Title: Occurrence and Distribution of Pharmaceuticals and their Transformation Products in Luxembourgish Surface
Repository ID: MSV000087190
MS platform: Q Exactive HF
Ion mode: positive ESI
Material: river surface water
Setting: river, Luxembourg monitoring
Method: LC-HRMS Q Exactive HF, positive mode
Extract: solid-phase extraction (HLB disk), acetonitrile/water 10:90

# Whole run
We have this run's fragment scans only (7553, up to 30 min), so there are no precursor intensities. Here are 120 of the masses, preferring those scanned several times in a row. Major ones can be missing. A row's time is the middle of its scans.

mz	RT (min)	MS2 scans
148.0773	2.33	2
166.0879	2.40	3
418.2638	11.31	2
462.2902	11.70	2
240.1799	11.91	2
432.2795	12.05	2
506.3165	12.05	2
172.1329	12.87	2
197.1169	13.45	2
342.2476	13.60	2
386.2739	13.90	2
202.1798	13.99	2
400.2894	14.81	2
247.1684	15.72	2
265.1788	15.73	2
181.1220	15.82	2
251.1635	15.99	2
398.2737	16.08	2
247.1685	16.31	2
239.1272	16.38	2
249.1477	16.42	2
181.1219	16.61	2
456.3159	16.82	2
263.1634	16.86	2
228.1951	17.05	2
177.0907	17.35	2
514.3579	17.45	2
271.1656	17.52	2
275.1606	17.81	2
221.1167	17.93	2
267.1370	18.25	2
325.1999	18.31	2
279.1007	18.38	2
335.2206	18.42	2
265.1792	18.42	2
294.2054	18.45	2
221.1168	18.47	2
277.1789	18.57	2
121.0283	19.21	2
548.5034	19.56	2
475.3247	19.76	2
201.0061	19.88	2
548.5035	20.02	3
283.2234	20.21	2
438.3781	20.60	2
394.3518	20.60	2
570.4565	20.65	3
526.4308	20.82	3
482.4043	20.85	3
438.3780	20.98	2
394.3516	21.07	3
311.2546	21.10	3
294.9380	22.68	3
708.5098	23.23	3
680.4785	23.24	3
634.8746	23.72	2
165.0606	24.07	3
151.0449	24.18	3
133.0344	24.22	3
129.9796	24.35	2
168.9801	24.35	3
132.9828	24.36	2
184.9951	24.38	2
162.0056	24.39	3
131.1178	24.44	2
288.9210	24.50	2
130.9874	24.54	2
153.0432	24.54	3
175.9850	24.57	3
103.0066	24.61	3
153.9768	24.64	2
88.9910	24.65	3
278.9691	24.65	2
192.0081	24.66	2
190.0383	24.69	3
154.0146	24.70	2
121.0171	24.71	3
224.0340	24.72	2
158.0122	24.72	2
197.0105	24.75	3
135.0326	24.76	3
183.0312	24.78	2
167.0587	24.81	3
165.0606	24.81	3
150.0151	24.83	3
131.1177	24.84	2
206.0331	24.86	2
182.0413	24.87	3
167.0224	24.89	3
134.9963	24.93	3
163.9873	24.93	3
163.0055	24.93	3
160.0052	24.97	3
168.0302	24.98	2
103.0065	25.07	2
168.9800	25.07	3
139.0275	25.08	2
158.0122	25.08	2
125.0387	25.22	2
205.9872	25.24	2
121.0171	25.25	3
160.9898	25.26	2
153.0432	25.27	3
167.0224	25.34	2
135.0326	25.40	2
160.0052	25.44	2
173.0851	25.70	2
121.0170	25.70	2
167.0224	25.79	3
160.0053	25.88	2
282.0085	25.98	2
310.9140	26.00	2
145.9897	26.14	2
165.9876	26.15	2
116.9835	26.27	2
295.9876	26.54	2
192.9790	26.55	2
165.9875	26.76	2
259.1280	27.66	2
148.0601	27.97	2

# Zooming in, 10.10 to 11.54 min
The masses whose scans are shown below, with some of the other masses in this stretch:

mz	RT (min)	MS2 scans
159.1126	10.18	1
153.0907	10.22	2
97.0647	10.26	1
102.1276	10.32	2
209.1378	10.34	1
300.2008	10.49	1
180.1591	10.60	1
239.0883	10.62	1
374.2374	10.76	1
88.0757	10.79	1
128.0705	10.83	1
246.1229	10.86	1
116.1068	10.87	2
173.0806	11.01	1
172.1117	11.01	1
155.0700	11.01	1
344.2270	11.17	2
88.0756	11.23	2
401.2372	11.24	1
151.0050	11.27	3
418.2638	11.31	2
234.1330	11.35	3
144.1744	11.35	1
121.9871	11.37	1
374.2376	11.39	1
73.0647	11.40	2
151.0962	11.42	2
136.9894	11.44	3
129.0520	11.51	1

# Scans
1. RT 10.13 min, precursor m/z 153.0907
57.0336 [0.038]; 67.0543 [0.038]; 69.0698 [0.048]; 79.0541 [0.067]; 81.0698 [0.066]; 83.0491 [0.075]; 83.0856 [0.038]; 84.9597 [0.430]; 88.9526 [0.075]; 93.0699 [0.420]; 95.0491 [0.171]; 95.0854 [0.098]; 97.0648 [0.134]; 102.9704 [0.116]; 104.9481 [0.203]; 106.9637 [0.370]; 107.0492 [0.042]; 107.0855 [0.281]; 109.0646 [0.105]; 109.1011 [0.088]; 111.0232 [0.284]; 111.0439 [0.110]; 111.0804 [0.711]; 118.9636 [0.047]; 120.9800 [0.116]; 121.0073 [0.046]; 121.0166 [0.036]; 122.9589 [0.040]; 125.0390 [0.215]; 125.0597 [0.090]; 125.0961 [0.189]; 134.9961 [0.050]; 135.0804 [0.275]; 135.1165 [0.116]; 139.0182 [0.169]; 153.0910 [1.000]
Composition C9H13O2+; not identified further.
Fragment ions:
153.0910 = C9H13O2+ precursor
135.0804 = C9H11O+ loss of H2O
125.0961 = C8H13O+ loss of CO
125.0597 = C7H9O2+ loss of C2H4
111.0804 = C7H11O+ loss of C2H2O
111.0439 = C6H7O2+ loss of C3H6
109.1011 = C8H13+ loss of CO2
109.0646 = C7H9O+ loss of C2H4O
107.0855 = C8H11+ loss of CH2O2
107.0492 = C7H7O+ loss of C2H6O
97.0648 = C6H9O+ loss of C3H4O
95.0854 = C7H11+ loss of C2H2O2
95.0491 = C6H7O+ loss of C3H6O
93.0699 = C7H9+ loss of C2H4O2
83.0856 = C6H11+ loss of C3H2O2
83.0491 = C5H7O+ loss of C4H6O
81.0698 = C6H9+ loss of C3H4O2
79.0541 = C6H7+ loss of C3H6O2
69.0698 = C5H9+ loss of C4H4O2
67.0543 = C5H7+ loss of C4H6O2
57.0336 = C3H5O+ loss of C6H8O

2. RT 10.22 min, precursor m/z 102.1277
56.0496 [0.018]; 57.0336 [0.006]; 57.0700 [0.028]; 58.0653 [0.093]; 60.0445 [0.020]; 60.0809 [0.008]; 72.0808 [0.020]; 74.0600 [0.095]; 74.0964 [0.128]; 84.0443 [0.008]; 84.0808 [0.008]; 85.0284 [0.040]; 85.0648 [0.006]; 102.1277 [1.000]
Composition C6H16N+; not identified further. Likely class: Organonitrogen compounds. Possibly formed in the source.
Fragment ions:
102.1277 = C6H16N+ precursor
74.0964 = C4H12N+ loss of C2H4
72.0808 = C4H10N+ loss of C2H6
60.0809 = C3H10N+ loss of C3H6
58.0653 = C3H8N+ loss of C3H8
57.0700 = C4H9+ loss of C2H7N

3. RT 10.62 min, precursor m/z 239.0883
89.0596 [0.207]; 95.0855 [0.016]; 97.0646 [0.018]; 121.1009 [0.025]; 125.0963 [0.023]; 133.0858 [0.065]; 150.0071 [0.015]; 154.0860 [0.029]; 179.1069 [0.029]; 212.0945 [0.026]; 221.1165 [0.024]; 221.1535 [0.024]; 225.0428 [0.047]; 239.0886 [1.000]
Composition C10H16NaO5+; not identified further. This ion alone may not settle the call.
Fragment ions:
239.0886 = C10H16NaO5+ precursor
133.0858 = C6H13O3+ loss of C4H3NaO2
125.0963 = C8H13O+ loss of C2H3NaO4
121.1009 = C9H13+ loss of CH3NaO5
97.0646 = C6H9O+ loss of C4H7NaO4
95.0855 = C7H11+ loss of C3H5NaO5
89.0596 = C4H9O2+ loss of C6H7NaO3

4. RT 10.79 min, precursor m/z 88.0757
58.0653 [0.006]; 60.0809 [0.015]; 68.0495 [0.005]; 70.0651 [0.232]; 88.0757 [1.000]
Likely formula C4H9NO ([M+H]+, ion C4H10NO+).
Fragment ions:
88.0757 = C4H10NO+ precursor
70.0651 = C4H8N+ loss of H2O
60.0809 = C3H10N+ loss of CO
Candidates for C4H9NO [M+H]+, with the chance of each:
Morpholine, C1COCCN1: 0.11
2-(1-Aziridinyl)ethanol, OCCN1CC1: 0.06
other: 0.83

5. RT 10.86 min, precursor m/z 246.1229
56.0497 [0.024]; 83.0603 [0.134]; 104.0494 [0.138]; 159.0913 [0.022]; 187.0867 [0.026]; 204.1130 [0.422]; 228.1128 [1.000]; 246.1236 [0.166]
4-Acetamidoantipyrine, C13H15N3O2, [M+H]+, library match (level 2). SMILES CC(=O)Nc1c(C)n(C)n(-c2ccccc2)c1=O. (Organoheterocyclic compounds > Azoles).
Fragment ions:
246.1236 = C13H16N3O2+ precursor
228.1128 = C13H14N3O+ loss of H2O
204.1130 = C11H14N3O+ loss of C2H2O
187.0867 = C11H11N2O+ loss of C2H5NO
159.0913 = C10H11N2+ loss of C3H5NO2
104.0494 = C7H6N+ loss of C6H10N2O2
83.0603 = C4H7N2+ loss of C9H9NO2
56.0497 = C3H6N+ loss of C10H10N2O2

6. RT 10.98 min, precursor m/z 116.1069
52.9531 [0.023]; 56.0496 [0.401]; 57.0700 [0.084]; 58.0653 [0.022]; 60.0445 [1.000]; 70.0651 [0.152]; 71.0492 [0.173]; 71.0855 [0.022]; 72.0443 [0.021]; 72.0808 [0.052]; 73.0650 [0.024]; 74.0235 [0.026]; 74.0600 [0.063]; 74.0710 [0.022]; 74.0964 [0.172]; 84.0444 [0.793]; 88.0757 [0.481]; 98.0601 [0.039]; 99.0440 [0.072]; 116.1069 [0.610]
Composition C6H14NO+; not identified further.
Fragment ions:
116.1069 = C6H14NO+ precursor
88.0757 = C4H10NO+ loss of C2H4
74.0964 = C4H12N+ loss of C2H2O
74.0600 = C3H8NO+ loss of C3H6
72.0808 = C4H10N+ loss of C2H4O
71.0492 = C4H7O+ loss of C2H7N
70.0651 = C4H8N+ loss of C2H6O
60.0445 = C2H6NO+ loss of C4H8
57.0700 = C4H9+ loss of C2H5NO
56.0496 = C3H6N+ loss of C3H8O

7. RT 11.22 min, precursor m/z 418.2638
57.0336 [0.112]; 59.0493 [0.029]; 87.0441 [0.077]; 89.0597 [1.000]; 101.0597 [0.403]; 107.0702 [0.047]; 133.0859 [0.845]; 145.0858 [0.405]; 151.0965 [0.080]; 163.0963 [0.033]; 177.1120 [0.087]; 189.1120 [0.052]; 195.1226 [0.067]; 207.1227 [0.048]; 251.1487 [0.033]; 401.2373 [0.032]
Likely formula C17H36O10 ([M+NH4]+, ion C17H40NO10+). Likely class: Glycerolipids.
Fragment ions:
207.1227 = C9H19O5+
195.1226 = C8H19O5+
189.1120 = C9H17O4+
177.1120 = C8H17O4+
151.0965 = C6H15O4+
145.0858 = C7H13O3+
133.0859 = C6H13O3+
107.0702 = C4H11O3+
101.0597 = C5H9O2+
89.0597 = C4H9O2+
87.0441 = C4H7O2+
57.0336 = C3H5O+
Candidates for C17H36O10 [M+NH4]+, with the chance of each:
OCCOCCOCCOCCOCCOCC(O)COCCOCCO (in silico): 0.08
OCCOCCOCCOCCOCC(O)COCCOCCOCCO (in silico): 0.07
other: 0.85

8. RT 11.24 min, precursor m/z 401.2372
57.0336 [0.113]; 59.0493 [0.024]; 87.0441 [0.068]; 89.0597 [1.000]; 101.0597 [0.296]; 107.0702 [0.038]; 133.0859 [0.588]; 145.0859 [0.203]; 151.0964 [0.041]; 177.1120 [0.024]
Elutes with scan 7, and the two masses fit one molecule, C17H36O10, as [M+NH4]+ there and [M+H]+ here. That would make the ion C17H37O10+.
Fragment ions:
151.0964 = C6H15O4+
145.0859 = C7H13O3+
133.0859 = C6H13O3+
101.0597 = C5H9O2+
89.0597 = C4H9O2+
87.0441 = C4H7O2+
57.0336 = C3H5O+
Candidates for C17H36O10 [M+H]+, with the chance of each:
OCCOCCOCCOCCOCC(O)COCCOCCOCCO (in silico): 0.08
OCCOCCOCCOCCOCC(CO)OCCOCCOCCO (in silico): 0.03
other: 0.89

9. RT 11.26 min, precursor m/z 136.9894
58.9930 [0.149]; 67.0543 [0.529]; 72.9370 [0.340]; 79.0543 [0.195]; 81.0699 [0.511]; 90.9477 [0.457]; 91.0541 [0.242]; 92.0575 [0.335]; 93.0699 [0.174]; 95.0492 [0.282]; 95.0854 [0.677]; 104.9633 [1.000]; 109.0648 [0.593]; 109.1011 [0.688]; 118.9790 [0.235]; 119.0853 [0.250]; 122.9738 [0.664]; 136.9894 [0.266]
Likely iron adduct ion: FeC2H9O3+.

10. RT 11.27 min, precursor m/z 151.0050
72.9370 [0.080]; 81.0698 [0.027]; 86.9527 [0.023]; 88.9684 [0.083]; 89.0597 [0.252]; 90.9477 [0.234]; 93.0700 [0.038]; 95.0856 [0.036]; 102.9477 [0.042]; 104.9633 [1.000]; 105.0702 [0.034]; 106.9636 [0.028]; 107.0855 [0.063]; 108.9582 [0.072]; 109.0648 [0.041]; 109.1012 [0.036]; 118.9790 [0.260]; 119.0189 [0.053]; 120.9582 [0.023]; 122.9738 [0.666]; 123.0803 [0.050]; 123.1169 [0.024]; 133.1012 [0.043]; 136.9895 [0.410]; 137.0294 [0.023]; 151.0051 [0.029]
Reads as inorganic or metal-containing ion.

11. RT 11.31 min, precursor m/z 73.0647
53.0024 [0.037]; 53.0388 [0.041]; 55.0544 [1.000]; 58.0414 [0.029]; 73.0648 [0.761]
Likely formula C4H8O ([M+H]+, ion C4H9O+). Likely class: Organooxygen compounds.
Fragment ions:
73.0648 = C4H9O+ precursor
55.0544 = C4H7+ loss of H2O
Candidates for C4H8O [M+H]+, with the chance of each:
Butanone, CCC(C)=O: 0.47
2-methylpropanal, CC(C)C=O: 0.11
other: 0.42

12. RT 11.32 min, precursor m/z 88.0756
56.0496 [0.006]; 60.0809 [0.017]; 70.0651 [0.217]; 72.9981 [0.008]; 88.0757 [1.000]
Composition C4H10NO+; not identified further.
Fragment ions:
88.0757 = C4H10NO+ precursor
70.0651 = C4H8N+ loss of H2O
60.0809 = C3H10N+ loss of CO
Candidates, with the chance of each:
Diethanolamine, OCCNCCO as [M+H-H2O]+: 0.28
1,2-dimethylaziridin-2-ol, CN1CC1(C)O as [M+H]+: 0.05
2-(1-Aziridinyl)ethanol, OCCN1CC1 as [M+H]+: 0.04
other: 0.63

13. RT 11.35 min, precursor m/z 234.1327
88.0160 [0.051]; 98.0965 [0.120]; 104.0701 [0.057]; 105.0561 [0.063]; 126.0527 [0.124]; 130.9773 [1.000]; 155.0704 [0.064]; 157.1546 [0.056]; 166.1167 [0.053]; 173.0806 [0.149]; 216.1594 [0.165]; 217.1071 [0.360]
Ion formula probably C10H20NO5+. This spectrum alone may not be enough to confirm it.

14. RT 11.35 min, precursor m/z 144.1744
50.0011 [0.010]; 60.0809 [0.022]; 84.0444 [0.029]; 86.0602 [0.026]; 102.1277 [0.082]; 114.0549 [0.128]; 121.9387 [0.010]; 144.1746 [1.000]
Composition C9H22N+; not identified further.

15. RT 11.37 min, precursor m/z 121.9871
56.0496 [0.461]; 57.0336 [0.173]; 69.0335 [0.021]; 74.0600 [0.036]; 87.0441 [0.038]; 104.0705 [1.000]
No annotation.

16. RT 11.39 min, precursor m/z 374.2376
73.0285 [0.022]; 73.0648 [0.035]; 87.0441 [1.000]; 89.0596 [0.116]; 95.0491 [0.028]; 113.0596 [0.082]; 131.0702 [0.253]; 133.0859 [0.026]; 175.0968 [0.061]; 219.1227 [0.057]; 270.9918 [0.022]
Ion formula probably C15H36NO9+.
Fragment ions:
175.0968 = C8H15O4+
131.0702 = C6H11O3+
113.0596 = C6H9O2+
89.0596 = C4H9O2+
87.0441 = C4H7O2+
Candidates for C15H32O9 [M+NH4]+, with the chance of each:
COC(O)COCCOCCOCCOCCOCCOCCO: 0.41
other: 0.59

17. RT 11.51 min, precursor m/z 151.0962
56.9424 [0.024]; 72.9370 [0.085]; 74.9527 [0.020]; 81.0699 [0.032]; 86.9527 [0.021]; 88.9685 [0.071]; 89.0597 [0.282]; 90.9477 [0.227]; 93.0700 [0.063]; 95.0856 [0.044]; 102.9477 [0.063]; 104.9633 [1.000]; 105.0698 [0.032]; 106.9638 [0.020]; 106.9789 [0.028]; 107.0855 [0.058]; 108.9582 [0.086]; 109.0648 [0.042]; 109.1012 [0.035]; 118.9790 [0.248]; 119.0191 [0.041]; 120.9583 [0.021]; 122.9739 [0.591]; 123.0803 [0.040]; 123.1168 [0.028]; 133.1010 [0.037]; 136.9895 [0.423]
Likely formula C6H14O4 ([M+H]+, ion C6H15O4+). Much of the strong signal is not assigned to this ion.

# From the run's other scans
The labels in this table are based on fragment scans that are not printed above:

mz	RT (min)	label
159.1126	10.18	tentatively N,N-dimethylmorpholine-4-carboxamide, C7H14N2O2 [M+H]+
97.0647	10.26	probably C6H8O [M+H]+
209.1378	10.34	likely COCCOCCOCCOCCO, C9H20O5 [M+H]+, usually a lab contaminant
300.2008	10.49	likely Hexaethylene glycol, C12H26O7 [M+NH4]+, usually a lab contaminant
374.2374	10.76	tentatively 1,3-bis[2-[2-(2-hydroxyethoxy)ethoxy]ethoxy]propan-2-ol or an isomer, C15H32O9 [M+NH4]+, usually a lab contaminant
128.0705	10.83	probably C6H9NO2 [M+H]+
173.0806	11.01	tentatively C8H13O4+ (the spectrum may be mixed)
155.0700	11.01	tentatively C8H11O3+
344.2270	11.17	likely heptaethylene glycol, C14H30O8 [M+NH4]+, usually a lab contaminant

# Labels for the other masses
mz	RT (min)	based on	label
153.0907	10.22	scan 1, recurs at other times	C9H13O2+ (perhaps background, or a peak's tail)
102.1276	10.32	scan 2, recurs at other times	C6H16N+ (perhaps background, or a peak's tail)
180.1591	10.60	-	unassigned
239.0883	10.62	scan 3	probably C10H16NaO5+
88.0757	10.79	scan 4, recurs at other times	probably C4H9NO [M+H]+ (perhaps background, or a peak's tail)
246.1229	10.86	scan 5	putatively 4-Acetamidoantipyrine, C13H15N3O2 [M+H]+
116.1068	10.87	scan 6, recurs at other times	C6H14NO+ (perhaps background, or a peak's tail)
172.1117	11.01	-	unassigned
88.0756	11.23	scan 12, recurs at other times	C4H10NO+ (perhaps background, or a peak's tail)
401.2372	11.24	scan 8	probably C17H36O10 [M+H]+
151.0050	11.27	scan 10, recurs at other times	probably an inorganic or metal-containing ion (perhaps background, or a peak's tail)
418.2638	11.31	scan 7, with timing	probably [M+NH4]+ of the molecule that gives 401.2372 (C17H36O10)
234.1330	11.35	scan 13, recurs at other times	tentatively C10H20NO5+ (perhaps background, or a peak's tail)
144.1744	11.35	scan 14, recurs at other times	probably C9H22N+ (perhaps background, or a peak's tail)
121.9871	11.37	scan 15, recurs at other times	unassigned (perhaps background, or a peak's tail)
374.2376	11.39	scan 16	tentatively C15H36NO9+, in a PEG-type series, so probably a contaminant
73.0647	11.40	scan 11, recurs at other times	probably C4H8O [M+H]+ (perhaps background, or a peak's tail)
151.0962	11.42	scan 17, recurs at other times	probably C6H14O4 [M+H]+ (the spectrum may be mixed) (perhaps background, or a peak's tail)
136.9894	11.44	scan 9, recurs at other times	probably an iron adduct ion (perhaps background, or a peak's tail)
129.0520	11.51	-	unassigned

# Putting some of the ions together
- At 11.24 min, 2 masses probably come from one molecule, C17H36O10: 401.2372 [M+H]+ and 418.2638 [M+NH4]+.